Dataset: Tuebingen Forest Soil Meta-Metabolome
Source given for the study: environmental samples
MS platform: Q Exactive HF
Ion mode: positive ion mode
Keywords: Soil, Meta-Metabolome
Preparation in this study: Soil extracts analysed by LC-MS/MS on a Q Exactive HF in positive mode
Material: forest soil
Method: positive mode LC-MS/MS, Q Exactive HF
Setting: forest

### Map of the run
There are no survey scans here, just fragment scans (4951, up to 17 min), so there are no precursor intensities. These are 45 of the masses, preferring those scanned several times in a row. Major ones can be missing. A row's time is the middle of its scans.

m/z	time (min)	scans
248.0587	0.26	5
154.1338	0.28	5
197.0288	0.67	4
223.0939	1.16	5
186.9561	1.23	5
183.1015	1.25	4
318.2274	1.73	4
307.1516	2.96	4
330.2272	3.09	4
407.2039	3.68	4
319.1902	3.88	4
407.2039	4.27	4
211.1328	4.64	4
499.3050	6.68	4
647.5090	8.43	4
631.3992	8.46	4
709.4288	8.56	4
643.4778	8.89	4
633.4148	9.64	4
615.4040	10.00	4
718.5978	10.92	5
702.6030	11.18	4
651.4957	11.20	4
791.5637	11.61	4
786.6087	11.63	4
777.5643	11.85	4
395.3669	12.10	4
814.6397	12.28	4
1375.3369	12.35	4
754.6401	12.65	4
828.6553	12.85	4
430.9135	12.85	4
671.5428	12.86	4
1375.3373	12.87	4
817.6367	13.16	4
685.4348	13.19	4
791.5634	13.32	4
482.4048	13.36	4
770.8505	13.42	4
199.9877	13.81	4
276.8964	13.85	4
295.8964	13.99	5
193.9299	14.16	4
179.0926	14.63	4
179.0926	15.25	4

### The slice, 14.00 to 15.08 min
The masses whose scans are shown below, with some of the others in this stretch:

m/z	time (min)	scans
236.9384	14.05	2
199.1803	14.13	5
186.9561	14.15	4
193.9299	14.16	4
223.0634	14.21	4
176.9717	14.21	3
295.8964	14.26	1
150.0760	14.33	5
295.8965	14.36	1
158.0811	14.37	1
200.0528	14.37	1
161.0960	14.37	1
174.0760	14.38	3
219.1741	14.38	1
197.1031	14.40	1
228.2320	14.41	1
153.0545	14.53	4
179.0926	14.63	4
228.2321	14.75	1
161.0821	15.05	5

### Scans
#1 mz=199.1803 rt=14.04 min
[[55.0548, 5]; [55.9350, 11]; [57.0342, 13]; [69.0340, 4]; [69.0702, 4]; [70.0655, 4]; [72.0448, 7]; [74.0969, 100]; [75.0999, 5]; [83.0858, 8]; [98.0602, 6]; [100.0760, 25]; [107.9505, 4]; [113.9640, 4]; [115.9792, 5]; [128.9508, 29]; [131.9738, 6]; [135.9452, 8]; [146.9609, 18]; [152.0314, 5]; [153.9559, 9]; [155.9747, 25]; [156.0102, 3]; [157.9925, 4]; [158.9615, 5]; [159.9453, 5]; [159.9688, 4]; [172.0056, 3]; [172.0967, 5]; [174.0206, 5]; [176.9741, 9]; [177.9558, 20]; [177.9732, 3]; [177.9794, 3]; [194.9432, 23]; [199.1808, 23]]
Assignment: Ion C11H23N2O+, likely [M+H]+ of C11H22N2O; structure open. Likely class: Organic carbonic acids and derivatives.
Candidates for C11H22N2O [M+H]+, with the chance of each:
  3-cyclohexyl-1,1-diethylurea, CCN(CC)C(=O)NC1CCCCC1: 0.45
  not listed: 0.55
Fragment ions:
  55.0548 C4H7+
  57.0342 C3H5O+
  69.0340 C4H5O+
  72.0448 C3H6NO+
  74.0969 C4H12N+
  83.0858 C6H11+
  98.0602 C5H8NO+
  100.0760 C5H10NO+
  199.1808 C11H23N2O+ (precursor)

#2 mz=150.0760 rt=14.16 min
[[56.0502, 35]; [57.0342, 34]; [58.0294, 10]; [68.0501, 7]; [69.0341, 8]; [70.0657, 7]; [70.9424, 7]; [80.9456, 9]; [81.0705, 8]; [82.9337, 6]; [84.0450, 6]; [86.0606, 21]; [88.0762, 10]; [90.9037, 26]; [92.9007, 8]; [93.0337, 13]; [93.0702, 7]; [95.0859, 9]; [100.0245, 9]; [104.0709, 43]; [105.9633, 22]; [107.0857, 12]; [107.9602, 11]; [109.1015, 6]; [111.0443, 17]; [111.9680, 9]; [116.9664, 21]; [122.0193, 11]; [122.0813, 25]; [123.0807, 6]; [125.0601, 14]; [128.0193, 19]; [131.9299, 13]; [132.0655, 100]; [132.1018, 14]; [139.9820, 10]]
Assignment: Ion C5H12NO4+, likely [M+H]+ of C5H11NO4; structure open.
Fragment ions:
  56.0502 C3H6N+
  57.0342 C3H5O+
  58.0294 C2H4NO+
  68.0501 C4H6N+
  69.0341 C4H5O+
  70.0657 C4H8N+
  84.0450 C4H6NO+
  86.0606 C4H8NO+
  88.0762 C4H10NO+
  104.0709 C4H10NO2+
  122.0813 C4H12NO3+
  132.0655 C5H10NO3+

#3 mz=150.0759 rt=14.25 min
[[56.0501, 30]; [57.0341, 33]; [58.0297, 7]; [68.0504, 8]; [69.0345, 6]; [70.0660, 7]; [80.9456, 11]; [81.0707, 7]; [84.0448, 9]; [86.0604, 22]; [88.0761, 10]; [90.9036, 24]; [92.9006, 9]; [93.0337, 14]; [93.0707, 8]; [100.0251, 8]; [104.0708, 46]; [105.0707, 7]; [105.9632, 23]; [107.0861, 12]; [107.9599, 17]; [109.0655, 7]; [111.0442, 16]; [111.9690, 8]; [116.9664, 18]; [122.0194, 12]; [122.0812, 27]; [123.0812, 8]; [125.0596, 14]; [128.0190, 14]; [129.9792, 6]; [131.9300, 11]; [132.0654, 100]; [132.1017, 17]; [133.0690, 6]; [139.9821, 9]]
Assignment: Ion C5H12NO4+, likely [M+H]+ of C5H11NO4; structure open.
Fragment ions:
  56.0501 C3H6N+
  57.0341 C3H5O+
  58.0297 C2H4NO+
  68.0504 C4H6N+
  69.0345 C4H5O+
  70.0660 C4H8N+
  84.0448 C4H6NO+
  86.0604 C4H8NO+
  88.0761 C4H10NO+
  104.0708 C4H10NO2+
  122.0812 C4H12NO3+
  132.0654 C5H10NO3+

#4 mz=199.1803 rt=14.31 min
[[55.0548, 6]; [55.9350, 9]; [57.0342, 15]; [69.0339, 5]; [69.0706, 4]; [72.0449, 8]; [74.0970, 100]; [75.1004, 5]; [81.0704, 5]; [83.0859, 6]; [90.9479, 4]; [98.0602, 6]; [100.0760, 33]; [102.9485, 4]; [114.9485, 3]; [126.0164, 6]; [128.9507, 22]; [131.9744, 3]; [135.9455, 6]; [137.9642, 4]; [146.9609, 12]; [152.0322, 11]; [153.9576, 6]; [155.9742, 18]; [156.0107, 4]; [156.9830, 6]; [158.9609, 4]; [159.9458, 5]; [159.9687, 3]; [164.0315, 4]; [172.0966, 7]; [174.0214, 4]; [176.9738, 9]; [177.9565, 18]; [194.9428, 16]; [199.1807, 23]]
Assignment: Ion C11H23N2O+, likely [M+H]+ of C11H22N2O; structure open. Likely class: Organic carbonic acids and derivatives.
Candidates for C11H22N2O [M+H]+, with the chance of each:
  3-cyclohexyl-1,1-diethylurea, CCN(CC)C(=O)NC1CCCCC1: 0.45
  not listed: 0.55
Fragment ions:
  55.0548 C4H7+
  57.0342 C3H5O+
  69.0339 C4H5O+
  72.0449 C3H6NO+
  74.0970 C4H12N+
  81.0704 C6H9+
  83.0859 C6H11+
  98.0602 C5H8NO+
  100.0760 C5H10NO+
  199.1807 C11H23N2O+ (precursor)

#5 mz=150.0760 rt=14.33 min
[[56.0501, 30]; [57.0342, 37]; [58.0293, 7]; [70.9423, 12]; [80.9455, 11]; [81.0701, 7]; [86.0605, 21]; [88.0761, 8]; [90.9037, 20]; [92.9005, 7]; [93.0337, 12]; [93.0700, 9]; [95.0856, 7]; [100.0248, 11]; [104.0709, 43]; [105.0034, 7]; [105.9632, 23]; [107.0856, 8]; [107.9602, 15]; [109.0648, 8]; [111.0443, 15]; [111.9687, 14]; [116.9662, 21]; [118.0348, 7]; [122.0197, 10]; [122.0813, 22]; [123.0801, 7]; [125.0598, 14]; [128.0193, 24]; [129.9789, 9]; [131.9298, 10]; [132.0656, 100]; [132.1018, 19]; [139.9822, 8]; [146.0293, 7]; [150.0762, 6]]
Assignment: Ion C5H12NO4+, likely [M+H]+ of C5H11NO4; structure open.
Fragment ions:
  56.0501 C3H6N+
  57.0342 C3H5O+
  58.0293 C2H4NO+
  86.0605 C4H8NO+
  88.0761 C4H10NO+
  104.0709 C4H10NO2+
  122.0813 C4H12NO3+
  132.0656 C5H10NO3+
  150.0762 C5H12NO4+ (precursor)

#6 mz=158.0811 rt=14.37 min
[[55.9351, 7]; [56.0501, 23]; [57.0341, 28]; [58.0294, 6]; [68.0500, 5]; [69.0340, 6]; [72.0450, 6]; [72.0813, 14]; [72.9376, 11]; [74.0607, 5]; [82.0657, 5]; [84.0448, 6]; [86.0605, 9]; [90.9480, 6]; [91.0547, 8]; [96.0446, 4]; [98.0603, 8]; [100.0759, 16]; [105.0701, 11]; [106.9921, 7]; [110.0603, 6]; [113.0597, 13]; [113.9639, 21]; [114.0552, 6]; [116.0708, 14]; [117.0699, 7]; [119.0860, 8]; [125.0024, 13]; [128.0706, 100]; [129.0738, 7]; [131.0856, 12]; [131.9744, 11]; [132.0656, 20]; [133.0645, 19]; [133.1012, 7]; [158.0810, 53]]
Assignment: Composition C7H12NO3+; not identified further.
Fragment ions:
  56.0501 C3H6N+
  57.0341 C3H5O+
  58.0294 C2H4NO+
  68.0500 C4H6N+
  69.0340 C4H5O+
  72.0450 C3H6NO+
  72.0813 C4H10N+
  74.0607 C3H8NO+
  82.0657 C5H8N+
  84.0448 C4H6NO+
  86.0605 C4H8NO+
  96.0446 C5H6NO+
  98.0603 C5H8NO+
  100.0759 C5H10NO+
  110.0603 C6H8NO+
  113.0597 C6H9O2+
  114.0552 C5H8NO2+
  116.0708 C5H10NO2+
  128.0706 C6H10NO2+
  132.0656 C5H10NO3+
  158.0810 C7H12NO3+ (precursor)

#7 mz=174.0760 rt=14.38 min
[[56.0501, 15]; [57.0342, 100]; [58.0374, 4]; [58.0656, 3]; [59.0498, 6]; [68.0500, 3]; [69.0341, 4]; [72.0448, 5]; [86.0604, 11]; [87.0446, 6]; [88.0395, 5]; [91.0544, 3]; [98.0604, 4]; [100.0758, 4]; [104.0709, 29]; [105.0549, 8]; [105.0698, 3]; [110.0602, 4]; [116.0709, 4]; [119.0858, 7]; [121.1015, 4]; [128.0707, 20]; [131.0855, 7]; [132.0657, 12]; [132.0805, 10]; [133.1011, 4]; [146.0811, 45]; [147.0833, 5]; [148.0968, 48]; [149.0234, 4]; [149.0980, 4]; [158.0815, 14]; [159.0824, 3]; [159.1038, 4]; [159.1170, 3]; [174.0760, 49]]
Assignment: Composition C7H12NO4+; not identified further.
Fragment ions:
  56.0501 C3H6N+
  57.0342 C3H5O+
  59.0498 C3H7O+
  69.0341 C4H5O+
  72.0448 C3H6NO+
  86.0604 C4H8NO+
  87.0446 C4H7O2+
  88.0395 C3H6NO2+
  98.0604 C5H8NO+
  100.0758 C5H10NO+
  104.0709 C4H10NO2+
  105.0549 C4H9O3+
  110.0602 C6H8NO+
  128.0707 C6H10NO2+
  132.0657 C5H10NO3+
  146.0811 C6H12NO3+
  174.0760 C7H12NO4+ (precursor)

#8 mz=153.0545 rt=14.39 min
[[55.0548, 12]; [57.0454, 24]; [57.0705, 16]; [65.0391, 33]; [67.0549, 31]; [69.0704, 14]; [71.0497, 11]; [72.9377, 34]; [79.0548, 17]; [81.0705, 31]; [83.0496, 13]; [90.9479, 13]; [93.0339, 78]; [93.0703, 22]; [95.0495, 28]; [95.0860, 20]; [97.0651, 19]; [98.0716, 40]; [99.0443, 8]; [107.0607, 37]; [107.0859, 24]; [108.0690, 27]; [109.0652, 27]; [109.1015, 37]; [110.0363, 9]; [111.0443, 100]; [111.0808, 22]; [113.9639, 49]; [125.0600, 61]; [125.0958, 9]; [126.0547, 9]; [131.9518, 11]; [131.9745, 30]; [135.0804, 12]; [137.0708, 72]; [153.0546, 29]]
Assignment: Composition C8H9O3+; not identified further.
Fragment ions:
  55.0548 C4H7+
  65.0391 C5H5+
  67.0549 C5H7+
  69.0704 C5H9+
  71.0497 C4H7O+
  79.0548 C6H7+
  81.0705 C6H9+
  83.0496 C5H7O+
  93.0339 C6H5O+
  95.0495 C6H7O+
  97.0651 C6H9O+
  99.0443 C5H7O2+
  109.0652 C7H9O+
  111.0443 C6H7O2+
  125.0600 C7H9O2+
  153.0546 C8H9O3+ (precursor)

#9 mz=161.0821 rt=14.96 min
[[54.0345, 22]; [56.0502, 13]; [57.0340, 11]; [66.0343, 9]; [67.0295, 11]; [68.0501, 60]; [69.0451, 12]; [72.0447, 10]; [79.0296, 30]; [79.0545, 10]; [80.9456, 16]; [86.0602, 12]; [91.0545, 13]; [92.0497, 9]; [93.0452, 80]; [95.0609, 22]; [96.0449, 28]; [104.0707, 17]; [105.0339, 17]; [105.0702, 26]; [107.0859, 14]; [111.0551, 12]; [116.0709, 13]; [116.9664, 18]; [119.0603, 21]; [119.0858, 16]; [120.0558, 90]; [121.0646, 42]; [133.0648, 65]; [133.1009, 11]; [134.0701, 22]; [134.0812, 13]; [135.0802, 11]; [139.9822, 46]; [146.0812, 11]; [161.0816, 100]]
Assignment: Composition C8H9N4+; not identified further.
Fragment ions:
  54.0345 C3H4N+
  56.0502 C3H6N+
  66.0343 C4H4N+
  67.0295 C3H3N2+
  68.0501 C4H6N+
  69.0451 C3H5N2+
  79.0296 C4H3N2+
  79.0545 C6H7+
  92.0497 C6H6N+
  93.0452 C5H5N2+
  95.0609 C5H7N2+
  119.0603 C7H7N2+
  120.0558 C6H6N3+
  121.0646 C6H7N3+•
  135.0802 C7H9N3+•
  161.0816 C8H9N4+ (precursor)

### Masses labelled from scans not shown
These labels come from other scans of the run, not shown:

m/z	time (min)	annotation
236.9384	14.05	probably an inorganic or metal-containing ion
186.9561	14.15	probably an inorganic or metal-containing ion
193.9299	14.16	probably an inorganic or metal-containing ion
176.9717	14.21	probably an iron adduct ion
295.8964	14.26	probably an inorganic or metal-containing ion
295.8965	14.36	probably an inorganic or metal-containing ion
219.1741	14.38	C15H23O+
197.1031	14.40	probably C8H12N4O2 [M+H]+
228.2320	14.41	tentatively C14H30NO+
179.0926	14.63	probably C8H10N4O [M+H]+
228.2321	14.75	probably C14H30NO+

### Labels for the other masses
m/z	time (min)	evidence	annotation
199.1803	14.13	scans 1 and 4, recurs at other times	probably C11H22N2O [M+H]+ (perhaps background, or a peak's tail)
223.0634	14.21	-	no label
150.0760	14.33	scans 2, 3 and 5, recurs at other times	probably C5H11NO4 [M+H]+ (perhaps background, or a peak's tail)
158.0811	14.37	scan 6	C7H12NO3+
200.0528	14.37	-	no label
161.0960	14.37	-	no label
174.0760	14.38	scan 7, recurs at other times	C7H12NO4+ (perhaps background, or a peak's tail)
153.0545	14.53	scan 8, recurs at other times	C8H9O3+ (perhaps background, or a peak's tail)
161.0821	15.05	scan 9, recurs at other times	C8H9N4+ (perhaps background, or a peak's tail)